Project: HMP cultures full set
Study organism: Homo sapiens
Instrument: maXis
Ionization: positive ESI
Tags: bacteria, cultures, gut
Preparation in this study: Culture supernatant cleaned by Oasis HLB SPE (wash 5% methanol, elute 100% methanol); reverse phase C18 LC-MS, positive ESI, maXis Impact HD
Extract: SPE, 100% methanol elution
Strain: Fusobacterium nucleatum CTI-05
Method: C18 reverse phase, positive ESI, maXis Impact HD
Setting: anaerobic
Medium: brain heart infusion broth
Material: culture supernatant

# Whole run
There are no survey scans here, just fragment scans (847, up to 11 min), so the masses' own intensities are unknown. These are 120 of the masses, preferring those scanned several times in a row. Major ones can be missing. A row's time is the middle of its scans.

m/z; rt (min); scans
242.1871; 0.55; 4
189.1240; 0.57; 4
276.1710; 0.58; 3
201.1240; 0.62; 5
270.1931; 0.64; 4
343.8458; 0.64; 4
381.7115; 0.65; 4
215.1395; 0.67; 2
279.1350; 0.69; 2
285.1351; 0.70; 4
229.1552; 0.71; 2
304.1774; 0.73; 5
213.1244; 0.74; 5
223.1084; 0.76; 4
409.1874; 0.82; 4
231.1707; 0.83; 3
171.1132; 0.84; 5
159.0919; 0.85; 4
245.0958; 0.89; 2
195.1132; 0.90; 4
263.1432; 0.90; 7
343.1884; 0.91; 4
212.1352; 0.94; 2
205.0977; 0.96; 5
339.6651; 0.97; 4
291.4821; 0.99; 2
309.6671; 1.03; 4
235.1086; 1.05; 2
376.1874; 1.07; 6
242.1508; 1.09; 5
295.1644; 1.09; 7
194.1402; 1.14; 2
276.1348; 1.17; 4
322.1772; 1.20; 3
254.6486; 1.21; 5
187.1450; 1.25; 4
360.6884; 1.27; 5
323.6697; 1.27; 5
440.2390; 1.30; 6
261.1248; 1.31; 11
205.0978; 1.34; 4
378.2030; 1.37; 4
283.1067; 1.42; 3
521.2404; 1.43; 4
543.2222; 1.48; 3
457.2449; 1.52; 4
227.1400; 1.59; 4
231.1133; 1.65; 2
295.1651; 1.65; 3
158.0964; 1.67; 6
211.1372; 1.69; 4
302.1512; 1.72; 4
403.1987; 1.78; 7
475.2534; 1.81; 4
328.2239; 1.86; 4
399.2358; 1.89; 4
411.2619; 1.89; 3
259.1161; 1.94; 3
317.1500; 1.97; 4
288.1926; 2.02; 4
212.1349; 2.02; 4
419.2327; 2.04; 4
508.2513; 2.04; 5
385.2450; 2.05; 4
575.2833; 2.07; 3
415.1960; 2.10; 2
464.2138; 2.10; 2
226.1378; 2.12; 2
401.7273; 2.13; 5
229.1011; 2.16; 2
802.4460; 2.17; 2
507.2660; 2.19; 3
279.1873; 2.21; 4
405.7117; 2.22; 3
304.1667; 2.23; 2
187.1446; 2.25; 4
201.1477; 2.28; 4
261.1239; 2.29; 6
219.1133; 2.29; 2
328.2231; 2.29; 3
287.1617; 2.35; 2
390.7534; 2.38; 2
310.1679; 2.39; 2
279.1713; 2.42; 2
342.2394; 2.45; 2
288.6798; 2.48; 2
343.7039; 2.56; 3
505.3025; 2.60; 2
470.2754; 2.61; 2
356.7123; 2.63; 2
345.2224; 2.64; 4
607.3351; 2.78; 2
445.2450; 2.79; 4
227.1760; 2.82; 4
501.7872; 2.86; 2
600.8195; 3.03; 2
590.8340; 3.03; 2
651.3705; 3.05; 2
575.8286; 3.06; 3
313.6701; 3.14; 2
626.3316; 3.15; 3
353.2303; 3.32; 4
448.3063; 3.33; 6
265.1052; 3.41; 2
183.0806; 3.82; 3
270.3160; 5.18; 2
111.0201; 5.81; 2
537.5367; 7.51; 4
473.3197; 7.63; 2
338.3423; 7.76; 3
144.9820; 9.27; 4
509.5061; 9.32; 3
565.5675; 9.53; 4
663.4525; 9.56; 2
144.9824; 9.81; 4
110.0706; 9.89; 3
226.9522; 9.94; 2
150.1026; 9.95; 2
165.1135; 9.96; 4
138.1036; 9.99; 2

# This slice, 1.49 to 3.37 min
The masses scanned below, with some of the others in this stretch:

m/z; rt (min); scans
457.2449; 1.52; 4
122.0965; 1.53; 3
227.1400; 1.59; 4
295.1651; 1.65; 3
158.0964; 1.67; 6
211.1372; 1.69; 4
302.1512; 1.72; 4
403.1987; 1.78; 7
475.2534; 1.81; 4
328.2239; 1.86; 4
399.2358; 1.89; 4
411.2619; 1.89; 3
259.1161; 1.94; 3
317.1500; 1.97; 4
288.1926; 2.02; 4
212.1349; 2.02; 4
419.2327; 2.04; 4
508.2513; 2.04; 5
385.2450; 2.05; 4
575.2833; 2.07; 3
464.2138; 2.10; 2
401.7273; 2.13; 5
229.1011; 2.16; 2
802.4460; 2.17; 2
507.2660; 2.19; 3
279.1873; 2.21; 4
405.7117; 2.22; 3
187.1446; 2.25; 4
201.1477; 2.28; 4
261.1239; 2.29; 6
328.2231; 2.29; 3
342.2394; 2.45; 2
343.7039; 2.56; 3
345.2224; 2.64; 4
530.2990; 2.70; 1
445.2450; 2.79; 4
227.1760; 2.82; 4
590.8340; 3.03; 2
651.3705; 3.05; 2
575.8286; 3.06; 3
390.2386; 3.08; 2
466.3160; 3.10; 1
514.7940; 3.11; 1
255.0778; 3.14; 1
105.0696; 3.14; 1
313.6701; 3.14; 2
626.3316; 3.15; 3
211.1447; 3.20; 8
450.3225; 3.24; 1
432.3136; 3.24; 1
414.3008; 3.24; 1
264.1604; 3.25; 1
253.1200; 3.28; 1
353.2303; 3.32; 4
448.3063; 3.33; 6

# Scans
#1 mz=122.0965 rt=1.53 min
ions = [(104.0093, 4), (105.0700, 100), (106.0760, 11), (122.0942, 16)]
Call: Ion formula C8H12N+; adduct and structure open. Confidence 0.99.

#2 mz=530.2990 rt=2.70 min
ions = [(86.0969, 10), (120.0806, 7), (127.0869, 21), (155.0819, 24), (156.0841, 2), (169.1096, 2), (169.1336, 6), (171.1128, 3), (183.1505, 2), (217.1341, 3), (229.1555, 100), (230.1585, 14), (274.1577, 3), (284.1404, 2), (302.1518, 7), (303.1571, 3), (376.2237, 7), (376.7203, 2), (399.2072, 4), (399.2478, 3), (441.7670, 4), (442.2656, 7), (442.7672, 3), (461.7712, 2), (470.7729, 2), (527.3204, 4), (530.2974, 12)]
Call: Peaks explained: 229.1555 C11H21N2O3+, 155.0819 C7H11N2O2+, 127.0869 C6H11N2O+. Likely formula C27H39N5O6 ([M+H]+, ion C27H40N5O6+). Confidence 0.95.
Candidates for C27H39N5O6 [M+H]+, with the chance of each:
CCC(C)C(NC(=O)C1CCCN1C(=O)C(Cc1ccccc1)NC(=O)C1CCCN1C(=O)CN)C(=O)O, p=0.49
CC(C)CC(NC(=O)C1CCCN1C(=O)C(Cc1ccccc1)NC(=O)C1CCCN1C(=O)CN)C(=O)O, p=0.21
other, p=0.30

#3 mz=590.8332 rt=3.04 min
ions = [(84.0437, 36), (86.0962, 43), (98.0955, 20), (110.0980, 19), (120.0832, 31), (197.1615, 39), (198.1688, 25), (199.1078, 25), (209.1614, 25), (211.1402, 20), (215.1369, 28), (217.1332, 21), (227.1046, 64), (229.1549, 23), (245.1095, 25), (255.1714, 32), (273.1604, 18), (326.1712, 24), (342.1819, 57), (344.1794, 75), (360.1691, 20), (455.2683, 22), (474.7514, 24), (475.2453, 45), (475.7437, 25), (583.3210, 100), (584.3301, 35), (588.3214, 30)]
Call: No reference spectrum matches. Formula: undetermined. Small ions: 98.0955 C6H12N+, 86.0962 C5H12N+. Possible markers: 86.0962 (leucine or isoleucine immonium).

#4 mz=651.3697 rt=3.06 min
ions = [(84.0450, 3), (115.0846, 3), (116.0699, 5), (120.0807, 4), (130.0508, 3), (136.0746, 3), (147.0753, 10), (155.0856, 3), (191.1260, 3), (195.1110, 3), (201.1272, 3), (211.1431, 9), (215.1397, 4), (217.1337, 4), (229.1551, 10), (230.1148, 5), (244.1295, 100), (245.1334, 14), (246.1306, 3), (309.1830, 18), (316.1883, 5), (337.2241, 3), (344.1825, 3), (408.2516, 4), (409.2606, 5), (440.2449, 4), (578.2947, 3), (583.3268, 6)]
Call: Fragment formulas: 583.3268 C30H43N6O6+, 440.2449 C26H34NO5+, 244.1295 C10H18N3O4+, 229.1551 C11H21N2O3+, 211.1431 C11H19N2O2+, 116.0699 C5H10NO2+. Likely formula C31H50N6O9 ([M+H]+, ion C31H51N6O9+). Confidence 0.84.
Candidates for C31H50N6O9 [M+H]+, with the chance of each:
CCCCCC=CC(=O)NC(CO)C(=O)N1CCCC1C(=O)NC(C(=O)N1CCCC1C(=O)NC(CCC(N)=O)C(=O)O)C(C)C (in silico), p=0.14
other, p=0.86

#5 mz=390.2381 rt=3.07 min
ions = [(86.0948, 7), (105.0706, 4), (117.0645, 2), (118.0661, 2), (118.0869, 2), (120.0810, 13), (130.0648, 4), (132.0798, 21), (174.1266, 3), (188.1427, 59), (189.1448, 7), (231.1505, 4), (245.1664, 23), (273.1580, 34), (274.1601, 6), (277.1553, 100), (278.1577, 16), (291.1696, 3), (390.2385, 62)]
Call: Fragments: 277.1553 C15H21N2O3+, 273.1580 C16H21N2O2+, 245.1664 C15H21N2O+, 231.1505 C14H19N2O+, 188.1427 C13H18N+, 132.0798 C9H10N+. Ion formula probably C21H32N3O4+. Confidence 0.78.

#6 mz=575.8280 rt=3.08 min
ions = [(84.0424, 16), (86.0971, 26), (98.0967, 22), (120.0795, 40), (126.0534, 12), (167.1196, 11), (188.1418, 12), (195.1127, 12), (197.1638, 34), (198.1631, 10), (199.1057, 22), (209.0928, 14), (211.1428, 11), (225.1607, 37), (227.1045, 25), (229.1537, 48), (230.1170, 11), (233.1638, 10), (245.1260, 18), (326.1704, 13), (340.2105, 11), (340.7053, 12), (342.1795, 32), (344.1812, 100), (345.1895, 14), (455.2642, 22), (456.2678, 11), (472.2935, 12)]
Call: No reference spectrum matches. Formula: undetermined. Small ions: 98.0967 C6H12N+, 86.0971 C5H12N+. Possible markers: 86.0971 (leucine or isoleucine immonium).

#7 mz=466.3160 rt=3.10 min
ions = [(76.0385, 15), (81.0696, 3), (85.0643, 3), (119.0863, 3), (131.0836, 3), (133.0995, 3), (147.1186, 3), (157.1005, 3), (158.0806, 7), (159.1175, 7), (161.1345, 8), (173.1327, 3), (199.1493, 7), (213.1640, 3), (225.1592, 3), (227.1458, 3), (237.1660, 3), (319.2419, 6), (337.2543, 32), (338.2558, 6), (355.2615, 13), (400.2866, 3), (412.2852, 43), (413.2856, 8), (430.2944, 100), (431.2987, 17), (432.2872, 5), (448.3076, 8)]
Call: Assigned ions: 430.2944 C26H40NO4+, 412.2852 C26H38NO3+. Tentatively glycohyocholic acid, CC(CCC(=O)NCC(=O)O)C1CCC2C3C(O)C(O)C4CC(O)CCC4(C)C3CCC12C (C26H43NO6, [M+H]+). Confidence 0.66.
Candidates for C26H43NO6 [M+H]+, with the chance of each:
glycohyocholic acid, CC(CCC(=O)NCC(=O)O)C1CCC2C3C(O)C(O)C4CC(O)CCC4(C)C3CCC12C, p=0.66
other, p=0.34

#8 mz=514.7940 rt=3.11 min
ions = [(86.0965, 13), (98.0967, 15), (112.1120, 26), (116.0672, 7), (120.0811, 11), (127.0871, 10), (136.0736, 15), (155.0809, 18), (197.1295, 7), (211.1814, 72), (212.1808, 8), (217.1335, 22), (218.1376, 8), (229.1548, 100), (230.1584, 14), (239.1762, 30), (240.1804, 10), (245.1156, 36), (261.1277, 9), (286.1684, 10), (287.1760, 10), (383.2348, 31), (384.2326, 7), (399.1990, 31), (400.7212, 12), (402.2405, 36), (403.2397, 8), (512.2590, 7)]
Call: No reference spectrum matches. Formula: undetermined. Small ions: 112.1120 C7H14N+, 98.0967 C6H12N+, 86.0965 C5H12N+.

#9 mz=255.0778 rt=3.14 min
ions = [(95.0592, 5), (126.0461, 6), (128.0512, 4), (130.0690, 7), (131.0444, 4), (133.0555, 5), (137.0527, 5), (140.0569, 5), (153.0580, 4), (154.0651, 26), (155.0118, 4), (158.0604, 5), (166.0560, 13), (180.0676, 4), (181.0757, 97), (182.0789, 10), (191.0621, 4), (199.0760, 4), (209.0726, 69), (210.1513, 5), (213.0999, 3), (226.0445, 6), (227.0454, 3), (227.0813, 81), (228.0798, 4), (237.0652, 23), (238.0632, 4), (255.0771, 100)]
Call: Assigned ions: 237.0652 C14H9N2O2+, 227.0813 C13H11N2O2+, 181.0757 C12H9N2+, 154.0651 C11H8N+. Likely formula C14H10N2O3 ([M+H]+, ion C14H11N2O3+). Confidence 0.96.
Candidates for C14H10N2O3 [M+H]+, with the chance of each:
9H-Pyrido(3,4-b)indole-3-carboxylic acid, 1-acetyl-, CC(=O)c1nc(C(=O)O)cc2c1[nH]c1ccccc12, p=0.15
O=C(O)c1cc2c([nH]c3ccccc32)c(C=CO)n1 (in silico), p=0.10
other, p=0.75

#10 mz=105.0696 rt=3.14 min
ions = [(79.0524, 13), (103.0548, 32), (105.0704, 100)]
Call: Ion formula C8H9+; adduct and structure open.

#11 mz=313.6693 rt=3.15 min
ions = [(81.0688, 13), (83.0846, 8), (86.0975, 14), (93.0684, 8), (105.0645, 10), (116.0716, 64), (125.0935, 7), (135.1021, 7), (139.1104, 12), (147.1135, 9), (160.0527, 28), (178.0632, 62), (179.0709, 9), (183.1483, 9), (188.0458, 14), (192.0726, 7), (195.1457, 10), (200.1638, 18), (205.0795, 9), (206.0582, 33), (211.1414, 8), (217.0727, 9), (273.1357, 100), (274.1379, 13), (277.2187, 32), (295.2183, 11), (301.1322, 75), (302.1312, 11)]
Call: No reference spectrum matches. Formula: undetermined. Small ions: 86.0975 C5H12N+, 83.0846 C6H11+.

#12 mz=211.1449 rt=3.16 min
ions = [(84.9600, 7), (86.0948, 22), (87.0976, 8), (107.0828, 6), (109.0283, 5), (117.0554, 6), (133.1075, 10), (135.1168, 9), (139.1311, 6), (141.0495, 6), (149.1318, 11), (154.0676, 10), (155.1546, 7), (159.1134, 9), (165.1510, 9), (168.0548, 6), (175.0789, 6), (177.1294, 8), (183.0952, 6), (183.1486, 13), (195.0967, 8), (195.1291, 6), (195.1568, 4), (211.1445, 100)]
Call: Ion formula C11H19N2O2+; adduct and structure open. This scan alone may not settle the call.

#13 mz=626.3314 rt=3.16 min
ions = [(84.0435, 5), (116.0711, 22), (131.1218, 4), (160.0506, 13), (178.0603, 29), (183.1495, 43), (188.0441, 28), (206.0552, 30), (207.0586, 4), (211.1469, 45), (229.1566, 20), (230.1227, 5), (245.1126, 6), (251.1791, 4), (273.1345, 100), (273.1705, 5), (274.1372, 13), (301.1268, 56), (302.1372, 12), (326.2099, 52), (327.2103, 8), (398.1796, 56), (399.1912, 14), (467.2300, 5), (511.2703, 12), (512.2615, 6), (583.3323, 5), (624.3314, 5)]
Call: Fragments: 211.1469 C16H19+, 206.0552 C9H8N3O3+, 183.1495 C10H19N2O+, 178.0603 C8H8N3O2+. Likely formula C31H43N7O7 ([M+H]+, ion C31H44N7O7+). Confidence 0.82.

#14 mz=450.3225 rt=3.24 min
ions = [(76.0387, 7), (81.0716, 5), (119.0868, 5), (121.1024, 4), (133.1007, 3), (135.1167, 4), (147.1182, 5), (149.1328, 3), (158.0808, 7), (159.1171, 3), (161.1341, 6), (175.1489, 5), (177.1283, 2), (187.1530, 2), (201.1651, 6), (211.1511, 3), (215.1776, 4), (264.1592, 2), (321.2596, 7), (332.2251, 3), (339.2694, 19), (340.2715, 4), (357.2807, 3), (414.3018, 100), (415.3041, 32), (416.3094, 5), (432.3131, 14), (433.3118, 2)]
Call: Fragments: 432.3131 C26H42NO4+, 414.3018 C26H40NO3+, 339.2694 C24H35O+. Glycoursodeoxycholic acid, CC(CCC(=O)NCC(=O)O)C1CCC2C3C(O)CC4CC(O)CCC4(C)C3CCC12C or a close isomer (C26H43NO5, [M+H]+). Confidence 0.97.

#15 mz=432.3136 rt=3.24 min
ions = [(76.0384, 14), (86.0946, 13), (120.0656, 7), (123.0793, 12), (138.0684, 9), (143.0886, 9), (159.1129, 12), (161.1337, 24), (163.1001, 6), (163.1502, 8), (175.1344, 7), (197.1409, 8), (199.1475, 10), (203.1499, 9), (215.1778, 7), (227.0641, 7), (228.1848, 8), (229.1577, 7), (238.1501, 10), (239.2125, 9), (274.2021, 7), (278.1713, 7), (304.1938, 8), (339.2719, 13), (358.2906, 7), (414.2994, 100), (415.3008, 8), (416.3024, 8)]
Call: Appears at about the same time as scan 14, and the two masses fit one molecule, C26H43NO5, as [M+H]+ there and [M+H-H2O]+ here. The ion is then C26H42NO4+.

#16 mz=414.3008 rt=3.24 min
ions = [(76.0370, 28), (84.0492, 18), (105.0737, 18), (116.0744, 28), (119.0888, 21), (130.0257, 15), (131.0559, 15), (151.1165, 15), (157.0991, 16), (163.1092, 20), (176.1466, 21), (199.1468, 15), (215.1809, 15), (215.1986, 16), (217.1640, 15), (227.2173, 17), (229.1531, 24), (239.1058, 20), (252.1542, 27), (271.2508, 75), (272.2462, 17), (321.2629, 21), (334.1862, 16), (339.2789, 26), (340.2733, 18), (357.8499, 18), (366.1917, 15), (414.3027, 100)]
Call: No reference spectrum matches. Formula: undetermined.

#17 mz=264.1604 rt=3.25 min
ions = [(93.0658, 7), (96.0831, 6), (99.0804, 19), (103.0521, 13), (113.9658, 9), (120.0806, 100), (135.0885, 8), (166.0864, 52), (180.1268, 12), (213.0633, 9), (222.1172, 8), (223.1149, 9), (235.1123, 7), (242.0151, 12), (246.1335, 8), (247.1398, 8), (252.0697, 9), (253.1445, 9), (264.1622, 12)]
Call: Fragments: 166.0864 C9H12NO2+, 99.0804 C6H11O+. Likely formula C15H21NO3 ([M+H]+, ion C15H22NO3+). Confidence 0.98.
Candidates for C15H21NO3 [M+H]+, with the chance of each:
2-(4-methylpentanoylamino)-3-phenylpropanoic acid, CC(C)CCC(=O)NC(Cc1ccccc1)C(=O)O, p=0.34
Phe-C6:0, CCCCCC(=O)NC(Cc1ccccc1)C(=O)O, p=0.13
2-(3-methylpentanoylamino)-3-phenylpropanoic acid, CCC(C)CC(=O)NC(Cc1ccccc1)C(=O)O (in silico), p=0.03
other, p=0.50

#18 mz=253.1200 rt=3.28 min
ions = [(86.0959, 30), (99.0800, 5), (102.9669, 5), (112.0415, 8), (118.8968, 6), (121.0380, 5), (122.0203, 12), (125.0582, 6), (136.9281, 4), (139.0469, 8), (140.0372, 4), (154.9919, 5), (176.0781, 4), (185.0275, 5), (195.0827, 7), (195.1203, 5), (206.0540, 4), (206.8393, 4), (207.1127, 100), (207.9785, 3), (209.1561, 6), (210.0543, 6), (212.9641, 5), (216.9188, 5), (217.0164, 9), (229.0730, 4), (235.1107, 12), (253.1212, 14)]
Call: Likely formula C12H16N2O4 ([M+H]+, ion C12H17N2O4+). This scan alone may not settle the call. Confidence 0.77.

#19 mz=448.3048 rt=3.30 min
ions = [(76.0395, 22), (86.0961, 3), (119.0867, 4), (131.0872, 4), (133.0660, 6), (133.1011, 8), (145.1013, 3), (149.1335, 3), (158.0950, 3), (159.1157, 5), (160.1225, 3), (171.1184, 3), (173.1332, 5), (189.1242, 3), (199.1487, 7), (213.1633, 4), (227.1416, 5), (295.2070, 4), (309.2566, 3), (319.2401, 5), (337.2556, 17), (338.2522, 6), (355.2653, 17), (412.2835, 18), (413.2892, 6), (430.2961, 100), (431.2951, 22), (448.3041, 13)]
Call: Assigned product ions: 430.2961 C26H40NO4+, 412.2835 C26H38NO3+, 76.0395 C2H6NO2+. Likely formula C26H41NO5 ([M+H]+, ion C26H42NO5+). Confidence 0.91. Likely class: Steroids and steroid derivatives.

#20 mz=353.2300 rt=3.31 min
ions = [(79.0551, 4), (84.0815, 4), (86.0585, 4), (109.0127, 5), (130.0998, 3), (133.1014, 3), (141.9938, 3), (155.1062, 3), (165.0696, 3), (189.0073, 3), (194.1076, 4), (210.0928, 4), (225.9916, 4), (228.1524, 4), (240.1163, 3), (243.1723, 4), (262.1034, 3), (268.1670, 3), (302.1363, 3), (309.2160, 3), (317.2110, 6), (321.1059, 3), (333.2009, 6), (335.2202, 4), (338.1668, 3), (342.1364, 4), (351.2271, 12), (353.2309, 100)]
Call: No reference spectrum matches. Formula: undetermined. Precursor loses H2O to 335.2202. Small ions: 133.1014 C10H13+, 84.0815 C5H10N+, 79.0551 C6H7+. Possible markers: 84.0815 (lysine or pipecolate immonium).

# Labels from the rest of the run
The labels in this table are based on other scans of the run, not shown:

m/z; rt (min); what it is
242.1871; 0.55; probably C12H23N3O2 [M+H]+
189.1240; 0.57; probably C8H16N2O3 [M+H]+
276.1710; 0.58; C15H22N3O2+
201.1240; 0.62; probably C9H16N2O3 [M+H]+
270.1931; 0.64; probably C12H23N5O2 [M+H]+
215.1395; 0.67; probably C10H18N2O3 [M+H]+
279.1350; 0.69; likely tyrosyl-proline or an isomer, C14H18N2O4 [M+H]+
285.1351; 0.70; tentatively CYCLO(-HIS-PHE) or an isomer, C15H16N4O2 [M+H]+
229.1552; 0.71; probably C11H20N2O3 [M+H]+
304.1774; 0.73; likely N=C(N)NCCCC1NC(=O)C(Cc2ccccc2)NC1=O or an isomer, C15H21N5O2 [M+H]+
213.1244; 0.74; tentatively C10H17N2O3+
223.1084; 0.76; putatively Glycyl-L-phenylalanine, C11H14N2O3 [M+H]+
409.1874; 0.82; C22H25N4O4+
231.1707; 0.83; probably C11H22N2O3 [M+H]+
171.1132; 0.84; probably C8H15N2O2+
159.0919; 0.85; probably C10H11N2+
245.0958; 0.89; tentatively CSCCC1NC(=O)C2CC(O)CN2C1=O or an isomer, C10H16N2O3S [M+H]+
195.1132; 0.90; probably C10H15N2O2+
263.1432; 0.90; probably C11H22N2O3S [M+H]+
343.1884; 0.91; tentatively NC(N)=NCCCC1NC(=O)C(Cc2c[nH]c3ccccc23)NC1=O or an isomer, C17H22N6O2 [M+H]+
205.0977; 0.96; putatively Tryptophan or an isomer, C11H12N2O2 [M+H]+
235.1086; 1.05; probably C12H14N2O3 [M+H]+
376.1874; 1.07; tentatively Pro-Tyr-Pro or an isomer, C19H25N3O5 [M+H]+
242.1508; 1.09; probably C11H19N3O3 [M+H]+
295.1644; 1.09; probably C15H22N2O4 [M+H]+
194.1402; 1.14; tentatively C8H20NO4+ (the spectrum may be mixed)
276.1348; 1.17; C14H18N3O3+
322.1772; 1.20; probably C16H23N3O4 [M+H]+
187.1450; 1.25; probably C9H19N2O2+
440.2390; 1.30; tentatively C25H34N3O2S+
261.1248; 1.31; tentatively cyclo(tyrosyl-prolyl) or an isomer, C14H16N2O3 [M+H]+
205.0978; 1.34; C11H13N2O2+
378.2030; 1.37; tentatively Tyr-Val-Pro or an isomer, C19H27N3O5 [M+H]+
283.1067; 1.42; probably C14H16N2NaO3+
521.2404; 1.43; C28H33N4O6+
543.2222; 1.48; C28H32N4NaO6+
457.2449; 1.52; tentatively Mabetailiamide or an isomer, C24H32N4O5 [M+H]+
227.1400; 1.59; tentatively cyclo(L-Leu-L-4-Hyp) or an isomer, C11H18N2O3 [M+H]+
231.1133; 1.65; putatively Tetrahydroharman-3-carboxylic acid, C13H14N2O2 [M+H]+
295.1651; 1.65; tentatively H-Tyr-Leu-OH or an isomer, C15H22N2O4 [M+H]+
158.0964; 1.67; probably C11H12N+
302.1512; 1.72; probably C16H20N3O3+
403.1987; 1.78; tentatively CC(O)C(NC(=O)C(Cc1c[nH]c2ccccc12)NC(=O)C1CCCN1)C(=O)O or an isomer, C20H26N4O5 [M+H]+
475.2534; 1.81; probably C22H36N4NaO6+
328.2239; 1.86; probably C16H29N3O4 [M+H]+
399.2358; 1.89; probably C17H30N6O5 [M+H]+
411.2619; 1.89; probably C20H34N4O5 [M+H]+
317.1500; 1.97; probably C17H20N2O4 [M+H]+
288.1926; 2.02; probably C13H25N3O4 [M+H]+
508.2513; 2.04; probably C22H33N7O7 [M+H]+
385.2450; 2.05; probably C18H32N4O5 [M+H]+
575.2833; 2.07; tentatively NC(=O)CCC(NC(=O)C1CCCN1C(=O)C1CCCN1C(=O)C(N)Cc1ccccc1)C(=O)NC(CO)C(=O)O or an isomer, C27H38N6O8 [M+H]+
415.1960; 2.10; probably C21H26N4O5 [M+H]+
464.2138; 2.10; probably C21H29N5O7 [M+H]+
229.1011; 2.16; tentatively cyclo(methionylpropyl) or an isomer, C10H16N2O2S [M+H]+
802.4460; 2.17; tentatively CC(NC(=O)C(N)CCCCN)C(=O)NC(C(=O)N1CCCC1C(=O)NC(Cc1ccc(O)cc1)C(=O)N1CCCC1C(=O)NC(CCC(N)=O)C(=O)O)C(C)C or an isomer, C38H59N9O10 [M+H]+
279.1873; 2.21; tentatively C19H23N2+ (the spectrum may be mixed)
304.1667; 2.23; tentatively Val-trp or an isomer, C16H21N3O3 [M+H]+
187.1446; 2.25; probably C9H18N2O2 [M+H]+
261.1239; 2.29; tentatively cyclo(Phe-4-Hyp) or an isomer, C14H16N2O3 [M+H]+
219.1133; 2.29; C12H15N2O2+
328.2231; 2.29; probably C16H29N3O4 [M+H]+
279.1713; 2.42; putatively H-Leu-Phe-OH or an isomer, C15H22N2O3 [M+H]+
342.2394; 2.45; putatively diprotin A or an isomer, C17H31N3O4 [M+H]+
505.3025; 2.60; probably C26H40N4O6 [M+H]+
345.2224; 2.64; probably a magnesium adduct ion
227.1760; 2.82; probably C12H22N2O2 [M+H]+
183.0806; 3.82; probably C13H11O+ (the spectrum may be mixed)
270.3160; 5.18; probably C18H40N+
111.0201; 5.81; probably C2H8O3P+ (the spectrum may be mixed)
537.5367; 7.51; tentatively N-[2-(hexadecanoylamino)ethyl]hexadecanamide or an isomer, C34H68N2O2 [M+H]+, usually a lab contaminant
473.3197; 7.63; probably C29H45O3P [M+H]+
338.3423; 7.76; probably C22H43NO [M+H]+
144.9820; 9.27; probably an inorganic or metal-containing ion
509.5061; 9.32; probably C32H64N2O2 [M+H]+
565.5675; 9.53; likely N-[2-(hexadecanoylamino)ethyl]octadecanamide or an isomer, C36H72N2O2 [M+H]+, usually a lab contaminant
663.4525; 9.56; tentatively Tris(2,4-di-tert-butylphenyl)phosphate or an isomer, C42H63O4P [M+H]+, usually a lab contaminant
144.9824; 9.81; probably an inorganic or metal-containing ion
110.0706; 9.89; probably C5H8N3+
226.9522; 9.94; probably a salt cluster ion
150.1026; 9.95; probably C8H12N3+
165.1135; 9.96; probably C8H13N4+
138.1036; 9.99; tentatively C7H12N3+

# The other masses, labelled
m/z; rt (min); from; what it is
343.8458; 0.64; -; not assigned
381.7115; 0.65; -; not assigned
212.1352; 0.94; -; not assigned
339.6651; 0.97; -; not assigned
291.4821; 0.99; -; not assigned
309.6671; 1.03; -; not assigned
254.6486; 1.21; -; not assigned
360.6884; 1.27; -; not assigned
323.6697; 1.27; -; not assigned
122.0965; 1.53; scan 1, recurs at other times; C8H12N+ (perhaps background, or a peak's tail)
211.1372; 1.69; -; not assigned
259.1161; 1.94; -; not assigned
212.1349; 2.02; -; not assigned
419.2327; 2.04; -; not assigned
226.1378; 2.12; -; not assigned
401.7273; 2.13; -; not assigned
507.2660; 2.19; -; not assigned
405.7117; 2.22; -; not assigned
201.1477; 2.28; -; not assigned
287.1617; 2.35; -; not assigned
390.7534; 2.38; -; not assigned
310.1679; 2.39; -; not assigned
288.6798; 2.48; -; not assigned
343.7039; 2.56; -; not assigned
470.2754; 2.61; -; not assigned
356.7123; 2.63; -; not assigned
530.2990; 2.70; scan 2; probably C27H39N5O6 [M+H]+
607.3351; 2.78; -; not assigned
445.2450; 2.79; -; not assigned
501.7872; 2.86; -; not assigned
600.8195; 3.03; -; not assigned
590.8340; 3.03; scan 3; not assigned
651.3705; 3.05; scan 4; probably C31H50N6O9 [M+H]+
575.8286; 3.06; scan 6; not assigned
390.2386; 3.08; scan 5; tentatively C21H32N3O4+
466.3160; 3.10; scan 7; tentatively glycohyocholic acid, C26H43NO6 [M+H]+
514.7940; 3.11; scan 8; not assigned
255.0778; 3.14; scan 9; probably C14H10N2O3 [M+H]+
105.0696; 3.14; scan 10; probably C8H9+
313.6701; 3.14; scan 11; not assigned
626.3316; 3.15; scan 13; probably C31H43N7O7 [M+H]+
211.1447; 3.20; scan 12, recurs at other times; probably C11H19N2O2+ (perhaps background, or a peak's tail)
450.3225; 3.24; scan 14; Glycoursodeoxycholic acid or an isomer, C26H43NO5 [M+H]+
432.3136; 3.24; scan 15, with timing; probably [M+H-H2O]+ of the molecule that gives 450.3225 (Glycoursodeoxycholic acid or an isomer)
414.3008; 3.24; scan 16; not assigned
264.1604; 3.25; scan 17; probably C15H21NO3 [M+H]+
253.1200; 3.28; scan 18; probably C12H16N2O4 [M+H]+
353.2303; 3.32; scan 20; not assigned
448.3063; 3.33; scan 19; probably C26H41NO5 [M+H]+
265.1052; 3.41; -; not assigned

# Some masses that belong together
- At 3.24 min, 2 masses probably come from one molecule, Glycoursodeoxycholic acid or an isomer (C26H43NO5): 450.3225 [M+H]+ and 432.3136 [M+H-H2O]+.